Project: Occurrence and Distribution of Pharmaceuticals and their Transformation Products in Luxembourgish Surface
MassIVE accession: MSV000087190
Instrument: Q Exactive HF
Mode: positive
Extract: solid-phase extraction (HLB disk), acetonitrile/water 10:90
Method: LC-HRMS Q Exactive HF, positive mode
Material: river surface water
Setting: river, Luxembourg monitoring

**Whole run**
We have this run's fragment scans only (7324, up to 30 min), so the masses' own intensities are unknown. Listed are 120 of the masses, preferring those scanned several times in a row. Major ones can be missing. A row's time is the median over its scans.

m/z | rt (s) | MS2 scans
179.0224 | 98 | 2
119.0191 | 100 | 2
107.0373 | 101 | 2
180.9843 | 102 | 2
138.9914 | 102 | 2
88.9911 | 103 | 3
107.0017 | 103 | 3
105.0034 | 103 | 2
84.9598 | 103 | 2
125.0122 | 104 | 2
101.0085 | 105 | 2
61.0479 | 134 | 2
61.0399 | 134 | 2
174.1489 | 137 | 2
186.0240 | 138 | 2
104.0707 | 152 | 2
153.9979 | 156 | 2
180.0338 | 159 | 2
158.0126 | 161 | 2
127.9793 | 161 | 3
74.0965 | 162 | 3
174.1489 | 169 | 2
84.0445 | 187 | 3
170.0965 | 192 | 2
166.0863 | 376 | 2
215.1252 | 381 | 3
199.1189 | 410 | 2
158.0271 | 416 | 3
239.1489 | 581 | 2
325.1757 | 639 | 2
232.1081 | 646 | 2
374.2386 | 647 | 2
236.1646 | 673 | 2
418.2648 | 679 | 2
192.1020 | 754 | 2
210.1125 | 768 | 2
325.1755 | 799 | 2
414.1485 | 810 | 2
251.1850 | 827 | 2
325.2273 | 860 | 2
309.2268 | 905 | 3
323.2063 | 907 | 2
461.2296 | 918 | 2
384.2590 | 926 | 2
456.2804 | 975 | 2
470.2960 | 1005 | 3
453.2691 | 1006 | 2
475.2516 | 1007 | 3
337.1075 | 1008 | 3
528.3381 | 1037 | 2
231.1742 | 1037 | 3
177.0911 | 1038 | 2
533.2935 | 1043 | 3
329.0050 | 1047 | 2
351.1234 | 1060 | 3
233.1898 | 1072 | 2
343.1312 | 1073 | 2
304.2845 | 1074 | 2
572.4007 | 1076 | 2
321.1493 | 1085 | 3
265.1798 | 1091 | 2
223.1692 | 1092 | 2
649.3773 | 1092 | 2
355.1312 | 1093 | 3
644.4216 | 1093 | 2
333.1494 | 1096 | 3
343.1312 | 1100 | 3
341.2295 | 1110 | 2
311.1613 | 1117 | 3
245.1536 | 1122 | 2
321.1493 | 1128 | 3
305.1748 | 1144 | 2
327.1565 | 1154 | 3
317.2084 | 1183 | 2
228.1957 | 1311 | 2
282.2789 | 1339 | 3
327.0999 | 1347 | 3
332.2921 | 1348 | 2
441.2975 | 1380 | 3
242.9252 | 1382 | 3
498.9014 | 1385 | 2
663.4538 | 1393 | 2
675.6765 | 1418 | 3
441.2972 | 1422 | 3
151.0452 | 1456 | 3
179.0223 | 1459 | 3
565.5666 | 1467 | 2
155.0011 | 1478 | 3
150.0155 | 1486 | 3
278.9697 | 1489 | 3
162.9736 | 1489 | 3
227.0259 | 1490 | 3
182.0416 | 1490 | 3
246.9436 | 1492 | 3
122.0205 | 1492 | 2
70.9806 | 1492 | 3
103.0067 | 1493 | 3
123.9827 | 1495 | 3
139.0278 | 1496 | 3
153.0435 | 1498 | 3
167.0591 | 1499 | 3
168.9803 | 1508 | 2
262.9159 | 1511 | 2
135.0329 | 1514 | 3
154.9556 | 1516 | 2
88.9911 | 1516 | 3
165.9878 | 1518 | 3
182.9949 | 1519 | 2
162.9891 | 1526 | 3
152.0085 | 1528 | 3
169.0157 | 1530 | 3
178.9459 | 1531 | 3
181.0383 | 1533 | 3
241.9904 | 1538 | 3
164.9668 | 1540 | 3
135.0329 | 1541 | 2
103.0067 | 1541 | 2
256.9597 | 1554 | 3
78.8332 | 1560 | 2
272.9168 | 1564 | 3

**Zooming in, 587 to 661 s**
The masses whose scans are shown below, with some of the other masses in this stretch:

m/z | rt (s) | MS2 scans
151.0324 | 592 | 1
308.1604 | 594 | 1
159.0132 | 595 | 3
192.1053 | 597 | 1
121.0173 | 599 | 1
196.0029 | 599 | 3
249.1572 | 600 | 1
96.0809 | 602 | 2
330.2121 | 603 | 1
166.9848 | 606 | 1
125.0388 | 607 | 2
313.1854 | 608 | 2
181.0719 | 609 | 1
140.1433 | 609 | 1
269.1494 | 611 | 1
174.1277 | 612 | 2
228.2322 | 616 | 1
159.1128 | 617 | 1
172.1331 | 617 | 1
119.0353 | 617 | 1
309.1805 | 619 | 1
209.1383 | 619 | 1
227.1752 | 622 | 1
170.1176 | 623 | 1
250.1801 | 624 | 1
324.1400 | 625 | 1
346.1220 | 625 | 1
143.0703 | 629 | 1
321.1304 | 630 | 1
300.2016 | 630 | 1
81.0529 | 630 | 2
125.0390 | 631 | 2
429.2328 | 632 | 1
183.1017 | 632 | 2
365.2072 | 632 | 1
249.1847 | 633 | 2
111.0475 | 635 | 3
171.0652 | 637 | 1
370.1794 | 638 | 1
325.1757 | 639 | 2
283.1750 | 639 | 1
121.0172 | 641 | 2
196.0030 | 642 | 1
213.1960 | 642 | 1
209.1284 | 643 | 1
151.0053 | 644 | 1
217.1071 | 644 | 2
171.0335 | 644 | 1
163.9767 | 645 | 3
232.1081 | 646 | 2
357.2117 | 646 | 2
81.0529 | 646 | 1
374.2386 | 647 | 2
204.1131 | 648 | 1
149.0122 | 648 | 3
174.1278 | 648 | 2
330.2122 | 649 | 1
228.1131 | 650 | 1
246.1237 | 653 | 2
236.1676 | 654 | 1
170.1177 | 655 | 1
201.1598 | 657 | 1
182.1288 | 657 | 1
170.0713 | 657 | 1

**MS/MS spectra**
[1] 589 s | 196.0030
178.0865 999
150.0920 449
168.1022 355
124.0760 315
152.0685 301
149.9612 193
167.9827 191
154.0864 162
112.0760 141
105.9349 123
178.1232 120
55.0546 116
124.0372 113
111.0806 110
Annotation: Likely iron adduct ion: FeC4H12O5+. A better scan would help confirm this.

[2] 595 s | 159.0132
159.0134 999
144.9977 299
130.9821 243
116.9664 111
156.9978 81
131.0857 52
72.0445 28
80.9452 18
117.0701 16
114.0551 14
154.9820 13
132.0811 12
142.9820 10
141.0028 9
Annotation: Precursor loses C2H4 to 130.9821, C3H6 to 116.9664. No formula scored well. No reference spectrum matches.

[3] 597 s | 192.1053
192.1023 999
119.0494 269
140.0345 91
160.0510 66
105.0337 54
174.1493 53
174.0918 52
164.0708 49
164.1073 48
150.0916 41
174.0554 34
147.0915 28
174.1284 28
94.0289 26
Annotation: No formula scored well. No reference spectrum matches.

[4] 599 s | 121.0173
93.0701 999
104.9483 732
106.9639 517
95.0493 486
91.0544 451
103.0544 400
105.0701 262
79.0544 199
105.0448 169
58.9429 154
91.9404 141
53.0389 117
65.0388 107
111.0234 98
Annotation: No formula scored well. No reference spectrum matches.

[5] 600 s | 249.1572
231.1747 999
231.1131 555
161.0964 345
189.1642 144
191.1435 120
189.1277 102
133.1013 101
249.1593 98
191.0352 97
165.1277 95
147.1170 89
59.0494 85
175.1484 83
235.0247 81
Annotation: Tentative composition C12H22N2NaO2+. Another ion of the same compound would help confirm this.

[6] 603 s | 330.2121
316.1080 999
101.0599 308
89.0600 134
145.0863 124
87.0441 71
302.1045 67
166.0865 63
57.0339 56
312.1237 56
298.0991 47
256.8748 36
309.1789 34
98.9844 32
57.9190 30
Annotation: Composition C13H32NO8+; not identified further. A better scan would help confirm this. Much of the strong signal is not assigned to this ion.

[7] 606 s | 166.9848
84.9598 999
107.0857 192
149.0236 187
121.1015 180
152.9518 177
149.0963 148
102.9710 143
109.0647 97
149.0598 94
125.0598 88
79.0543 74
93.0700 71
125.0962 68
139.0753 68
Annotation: No formula scored well. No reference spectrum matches.

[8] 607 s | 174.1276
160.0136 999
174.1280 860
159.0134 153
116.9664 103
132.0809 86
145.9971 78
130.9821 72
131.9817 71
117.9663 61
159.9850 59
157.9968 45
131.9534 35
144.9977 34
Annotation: Tentative composition C12H16N+. This spectrum alone may not be enough to confirm it. Much of the strong signal is not assigned to this ion.

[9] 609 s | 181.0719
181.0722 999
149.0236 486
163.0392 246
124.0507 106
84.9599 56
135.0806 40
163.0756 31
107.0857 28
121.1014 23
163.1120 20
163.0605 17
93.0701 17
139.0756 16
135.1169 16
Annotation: C7H9N4O2+; most likely C7H8N4O2 as [M+H]+. No structure assigned.

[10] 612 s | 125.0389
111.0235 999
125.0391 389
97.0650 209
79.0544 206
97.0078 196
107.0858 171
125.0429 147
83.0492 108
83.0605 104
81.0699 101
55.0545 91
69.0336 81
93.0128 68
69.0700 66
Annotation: Precursor loses C2H4 to 97.0078. No formula scored well. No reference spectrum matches.

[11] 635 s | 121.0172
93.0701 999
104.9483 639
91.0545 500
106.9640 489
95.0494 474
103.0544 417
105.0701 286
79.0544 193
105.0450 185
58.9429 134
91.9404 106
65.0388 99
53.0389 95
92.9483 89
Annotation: No formula scored well. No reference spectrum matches.

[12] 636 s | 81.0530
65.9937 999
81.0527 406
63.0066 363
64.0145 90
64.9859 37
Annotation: Tentative composition C5H6N+. What was isolated is the M+1 isotope of that ion.

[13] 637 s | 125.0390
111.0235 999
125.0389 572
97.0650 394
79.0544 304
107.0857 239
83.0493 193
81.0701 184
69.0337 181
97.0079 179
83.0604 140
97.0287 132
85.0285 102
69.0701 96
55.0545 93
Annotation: Precursor loses C2H4 to 97.0079. No formula scored well. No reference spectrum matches.

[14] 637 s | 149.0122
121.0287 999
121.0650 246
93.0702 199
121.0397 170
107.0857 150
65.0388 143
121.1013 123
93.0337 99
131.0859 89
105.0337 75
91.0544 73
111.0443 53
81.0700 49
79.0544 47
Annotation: No formula scored well. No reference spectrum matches.

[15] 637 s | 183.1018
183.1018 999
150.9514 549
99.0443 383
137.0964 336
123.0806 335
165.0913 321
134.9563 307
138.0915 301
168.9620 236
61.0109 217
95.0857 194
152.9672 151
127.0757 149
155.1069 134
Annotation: Precursor loses H2O to 165.0913, CO to 155.1069, CH2O2 to 137.0964, C2H4O2 to 123.0806. By mass alone: 155.1069 C9H15O2+, 138.0915 C8H12NO+, 137.0964 C9H13O+, 127.0757 C7H11O2+, 123.0806 C8H11O+, 99.0443 C5H7O2+, 95.0857 C7H11+. No formula scored well. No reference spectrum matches.

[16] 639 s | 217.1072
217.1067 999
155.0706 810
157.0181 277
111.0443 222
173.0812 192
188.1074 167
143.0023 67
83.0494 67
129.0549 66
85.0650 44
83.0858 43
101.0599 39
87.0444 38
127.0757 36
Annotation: C10H17O5+; most likely C10H16O5 as [M+H]+. No structure assigned.
Ranked candidates: Lactone G (AA-DEG), O=C1CCCCC(=O)OCCOCCO1 as [M+H]+ (21%) | bis(2-hydroxyethyl) hexanedioate, O=C(CCCCC(=O)OCCO)OCCO as [M+H-H2O]+ (6%) | none of these (73%)
Peak formulas, by exact mass: m/z 83.0494 C5H7O+ loss of C5H10O4 | m/z 83.0858 C6H11+ loss of C4H6O5 | m/z 85.0650 C5H9O+ loss of C5H8O4 | m/z 87.0444 C4H7O2+ loss of C6H10O3 | m/z 101.0599 C5H9O2+ loss of C5H8O3 | m/z 111.0443 C6H7O2+ loss of C4H10O3 | m/z 127.0757 C7H11O2+ loss of C3H6O3 | m/z 129.0549 C6H9O3+ loss of C4H8O2 | m/z 155.0706 C8H11O3+ loss of C2H6O2 | m/z 173.0812 C8H13O4+ loss of C2H4O | m/z 217.1067 C10H17O5+ (precursor)

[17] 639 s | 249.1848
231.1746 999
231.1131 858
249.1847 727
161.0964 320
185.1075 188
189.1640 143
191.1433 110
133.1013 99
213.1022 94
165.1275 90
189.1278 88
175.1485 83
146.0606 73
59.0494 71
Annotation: C16H25O2+; most likely C16H24O2 as [M+H]+. No structure assigned.
Peak formulas, by exact mass: m/z 59.0494 C3H7O+ loss of C13H18O | m/z 133.1013 C10H13+ loss of C6H12O2 | m/z 161.0964 C11H13O+ loss of C5H12O | m/z 165.1275 C11H17O+ loss of C5H8O | m/z 175.1485 C13H19+ loss of C3H6O2 | m/z 189.1278 C13H17O+ loss of C3H8O | m/z 189.1640 C14H21+ loss of C2H4O2 | m/z 191.1433 C13H19O+ loss of C3H6O | m/z 231.1746 C16H23O+ loss of H2O | m/z 249.1847 C16H25O2+ (precursor)

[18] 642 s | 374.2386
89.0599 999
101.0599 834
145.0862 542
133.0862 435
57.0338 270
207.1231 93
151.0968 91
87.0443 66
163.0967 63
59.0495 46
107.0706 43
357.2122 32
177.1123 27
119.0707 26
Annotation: Tentatively 1,3-bis[2-[2-(2-hydroxyethoxy)ethoxy]ethoxy]propan-2-ol, OCCOCCOCCOCC(O)COCCOCCOCCO or a related isomer (C15H32O9, [M+NH4]+).
Ranked candidates for C15H32O9 [M+NH4]+: 1,3-bis[2-[2-(2-hydroxyethoxy)ethoxy]ethoxy]propan-2-ol, OCCOCCOCCOCC(O)COCCOCCOCCO (32%) | OCCOCCOCC(COCCOCCO)OCCOCCO (7%) | OCCOCCOCCOCCOCCOCCOCC(O)CO (4%) | none of these (57%)
Peak formulas, by exact mass: m/z 57.0338 C3H5O+ | m/z 59.0495 C3H7O+ | m/z 87.0443 C4H7O2+ | m/z 89.0599 C4H9O2+ | m/z 101.0599 C5H9O2+ | m/z 107.0706 C4H11O3+ | m/z 133.0862 C6H13O3+ | m/z 145.0862 C7H13O3+ | m/z 151.0968 C6H15O4+ | m/z 163.0967 C7H15O4+

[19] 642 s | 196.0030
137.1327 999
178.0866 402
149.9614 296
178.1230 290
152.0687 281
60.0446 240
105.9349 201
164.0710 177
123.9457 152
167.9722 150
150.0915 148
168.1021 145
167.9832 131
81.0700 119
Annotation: Likely iron adduct ion: FeC4H12O5+. A better scan would help confirm this.

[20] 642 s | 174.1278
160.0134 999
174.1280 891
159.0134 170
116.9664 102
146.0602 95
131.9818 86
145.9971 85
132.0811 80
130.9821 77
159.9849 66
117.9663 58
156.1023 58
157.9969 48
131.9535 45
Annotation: Tentative composition C12H16N+. Another ion of the same compound would help confirm this. Much of the strong signal is not assigned to this ion.

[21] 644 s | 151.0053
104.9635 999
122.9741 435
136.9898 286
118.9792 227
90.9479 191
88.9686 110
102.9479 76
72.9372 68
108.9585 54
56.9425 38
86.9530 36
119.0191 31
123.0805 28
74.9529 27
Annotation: Likely inorganic or metal-containing ion.

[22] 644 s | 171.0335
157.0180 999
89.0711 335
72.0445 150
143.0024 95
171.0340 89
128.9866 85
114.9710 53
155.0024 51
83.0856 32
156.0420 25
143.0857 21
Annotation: Likely calcium adduct ion: CaC7H10NNa+.

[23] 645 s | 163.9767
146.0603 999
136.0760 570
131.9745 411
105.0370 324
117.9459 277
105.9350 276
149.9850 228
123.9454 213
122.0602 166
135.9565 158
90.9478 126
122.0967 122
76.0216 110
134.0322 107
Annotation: Likely inorganic or metal-containing ion.

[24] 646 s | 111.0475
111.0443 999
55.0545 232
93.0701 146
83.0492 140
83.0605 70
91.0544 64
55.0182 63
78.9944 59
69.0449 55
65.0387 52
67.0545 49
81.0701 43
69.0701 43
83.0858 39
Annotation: No formula scored well. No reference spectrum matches.

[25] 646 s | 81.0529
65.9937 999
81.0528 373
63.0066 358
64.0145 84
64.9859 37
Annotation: Tentative composition C5H6N+. What was isolated is the M+1 isotope of that ion.

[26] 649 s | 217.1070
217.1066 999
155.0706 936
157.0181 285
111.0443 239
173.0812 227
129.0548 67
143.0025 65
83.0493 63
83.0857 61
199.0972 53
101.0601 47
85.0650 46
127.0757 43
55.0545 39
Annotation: C10H17O5+; most likely C10H16O5 as [M+H]+. No structure assigned.
Ranked candidates: Lactone G (AA-DEG), O=C1CCCCC(=O)OCCOCCO1 as [M+H]+ (21%) | bis(2-hydroxyethyl) hexanedioate, O=C(CCCCC(=O)OCCO)OCCO as [M+H-H2O]+ (6%) | none of these (73%)
Peak formulas, by exact mass: m/z 55.0545 C4H7+ loss of C6H10O5 | m/z 83.0493 C5H7O+ loss of C5H10O4 | m/z 83.0857 C6H11+ loss of C4H6O5 | m/z 85.0650 C5H9O+ loss of C5H8O4 | m/z 101.0601 C5H9O2+ loss of C5H8O3 | m/z 111.0443 C6H7O2+ loss of C4H10O3 | m/z 127.0757 C7H11O2+ loss of C3H6O3 | m/z 129.0548 C6H9O3+ loss of C4H8O2 | m/z 155.0706 C8H11O3+ loss of C2H6O2 | m/z 173.0812 C8H13O4+ loss of C2H4O | m/z 199.0972 C10H15O4+ loss of H2O | m/z 217.1066 C10H17O5+ (precursor)

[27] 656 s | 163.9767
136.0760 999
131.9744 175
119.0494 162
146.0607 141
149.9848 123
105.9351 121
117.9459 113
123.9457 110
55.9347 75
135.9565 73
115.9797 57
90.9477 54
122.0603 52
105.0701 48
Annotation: Likely inorganic or metal-containing ion.

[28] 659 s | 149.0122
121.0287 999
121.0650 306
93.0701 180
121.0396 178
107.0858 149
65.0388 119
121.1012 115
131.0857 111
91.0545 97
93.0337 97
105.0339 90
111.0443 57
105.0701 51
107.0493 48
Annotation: No formula scored well. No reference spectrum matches.

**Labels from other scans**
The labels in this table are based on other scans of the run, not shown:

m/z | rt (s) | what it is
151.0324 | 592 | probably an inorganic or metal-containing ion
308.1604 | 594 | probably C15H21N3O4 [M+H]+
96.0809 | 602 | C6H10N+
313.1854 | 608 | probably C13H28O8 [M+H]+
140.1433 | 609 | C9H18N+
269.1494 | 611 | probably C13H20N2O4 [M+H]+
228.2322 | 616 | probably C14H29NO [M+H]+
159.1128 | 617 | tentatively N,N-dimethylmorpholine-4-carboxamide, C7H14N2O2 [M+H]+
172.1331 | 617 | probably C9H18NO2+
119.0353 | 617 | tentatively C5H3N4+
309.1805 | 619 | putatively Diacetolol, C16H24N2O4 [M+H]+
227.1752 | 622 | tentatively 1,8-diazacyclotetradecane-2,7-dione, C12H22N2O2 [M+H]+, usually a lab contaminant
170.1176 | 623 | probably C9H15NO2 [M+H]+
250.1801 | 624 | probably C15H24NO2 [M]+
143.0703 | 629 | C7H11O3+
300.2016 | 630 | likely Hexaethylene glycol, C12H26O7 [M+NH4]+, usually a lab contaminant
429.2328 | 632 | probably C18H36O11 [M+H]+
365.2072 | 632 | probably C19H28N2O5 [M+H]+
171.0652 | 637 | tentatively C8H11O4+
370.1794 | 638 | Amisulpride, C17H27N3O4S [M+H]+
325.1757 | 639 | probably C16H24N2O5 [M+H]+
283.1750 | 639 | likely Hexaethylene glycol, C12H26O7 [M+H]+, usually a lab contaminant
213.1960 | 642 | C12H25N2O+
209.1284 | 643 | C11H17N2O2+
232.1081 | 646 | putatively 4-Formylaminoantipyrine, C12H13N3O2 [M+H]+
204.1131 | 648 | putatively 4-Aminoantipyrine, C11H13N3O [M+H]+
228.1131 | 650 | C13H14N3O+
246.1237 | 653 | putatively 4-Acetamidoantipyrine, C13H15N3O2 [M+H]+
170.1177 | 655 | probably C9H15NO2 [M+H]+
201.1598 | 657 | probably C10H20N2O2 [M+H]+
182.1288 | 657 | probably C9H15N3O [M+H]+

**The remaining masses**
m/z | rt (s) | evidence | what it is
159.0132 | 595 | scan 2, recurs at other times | unknown (perhaps background, or a peak's tail)
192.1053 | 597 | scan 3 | unknown
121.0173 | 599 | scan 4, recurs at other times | unknown (perhaps background, or a peak's tail)
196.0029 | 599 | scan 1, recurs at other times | probably an iron adduct ion (perhaps background, or a peak's tail)
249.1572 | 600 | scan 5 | tentatively C12H22N2NaO2+
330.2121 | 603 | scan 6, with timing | probably [M+NH4]+ of the molecule that gives 313.1854 (C13H28O8)
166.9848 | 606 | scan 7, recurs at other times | unknown (perhaps background, or a peak's tail)
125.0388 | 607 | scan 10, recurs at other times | unknown (perhaps background, or a peak's tail)
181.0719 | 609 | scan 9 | probably C7H8N4O2 [M+H]+
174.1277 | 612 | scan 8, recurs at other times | tentatively C12H16N+ (the spectrum may be mixed) (perhaps background, or a peak's tail)
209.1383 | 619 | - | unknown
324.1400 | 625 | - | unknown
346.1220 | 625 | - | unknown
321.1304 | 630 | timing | probably [M+K]+ of the molecule that gives 300.2016 (likely Hexaethylene glycol), usually a lab contaminant
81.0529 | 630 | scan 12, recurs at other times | perhaps an isotope peak of C5H6N+ (perhaps background, or a peak's tail)
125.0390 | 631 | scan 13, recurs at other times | unknown (perhaps background, or a peak's tail)
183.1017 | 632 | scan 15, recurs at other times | unknown (perhaps background, or a peak's tail)
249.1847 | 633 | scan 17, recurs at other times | probably C16H24O2 [M+H]+ (perhaps background, or a peak's tail)
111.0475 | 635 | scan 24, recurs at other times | unknown (perhaps background, or a peak's tail)
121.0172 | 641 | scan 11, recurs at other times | unknown (perhaps background, or a peak's tail)
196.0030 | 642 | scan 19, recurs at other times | probably an iron adduct ion (perhaps background, or a peak's tail)
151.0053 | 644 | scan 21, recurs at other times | probably an inorganic or metal-containing ion (perhaps background, or a peak's tail)
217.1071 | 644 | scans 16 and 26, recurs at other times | probably C10H16O5 [M+H]+ (perhaps background, or a peak's tail)
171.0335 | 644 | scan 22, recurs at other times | probably a calcium adduct ion (perhaps background, or a peak's tail)
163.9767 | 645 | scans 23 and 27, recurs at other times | probably an inorganic or metal-containing ion (perhaps background, or a peak's tail)
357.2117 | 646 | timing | probably [M+H]+ of the molecule that gives 374.2386 (C15H32O9), usually a lab contaminant
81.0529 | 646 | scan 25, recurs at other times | perhaps an isotope peak of C5H6N+ (perhaps background, or a peak's tail)
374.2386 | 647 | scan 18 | tentatively 1,3-bis[2-[2-(2-hydroxyethoxy)ethoxy]ethoxy]propan-2-ol or an isomer, C15H32O9 [M+NH4]+, usually a lab contaminant
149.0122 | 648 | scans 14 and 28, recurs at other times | unknown (perhaps background, or a peak's tail)
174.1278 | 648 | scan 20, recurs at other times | tentatively C12H16N+ (the spectrum may be mixed) (perhaps background, or a peak's tail)
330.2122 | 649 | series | probably a PEG-type polymer or detergent, one of a series with steps of C2H4O
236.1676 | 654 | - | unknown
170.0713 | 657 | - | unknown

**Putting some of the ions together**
- At 608 s, 2 masses probably come from one molecule, C13H28O8: 313.1854 [M+H]+ and 330.2121 [M+NH4]+.
- At 630 s, 2 masses probably come from one molecule, likely Hexaethylene glycol (C12H26O7), usually a lab contaminant: 300.2016 [M+NH4]+ and 321.1304 [M+K]+.
- At 647 s, 2 masses probably come from one molecule, tentatively 1,3-bis[2-[2-(2-hydroxyethoxy)ethoxy]ethoxy]propan-2-ol or an isomer (C15H32O9), usually a lab contaminant: 374.2386 [M+NH4]+ and 357.2117 [M+H]+.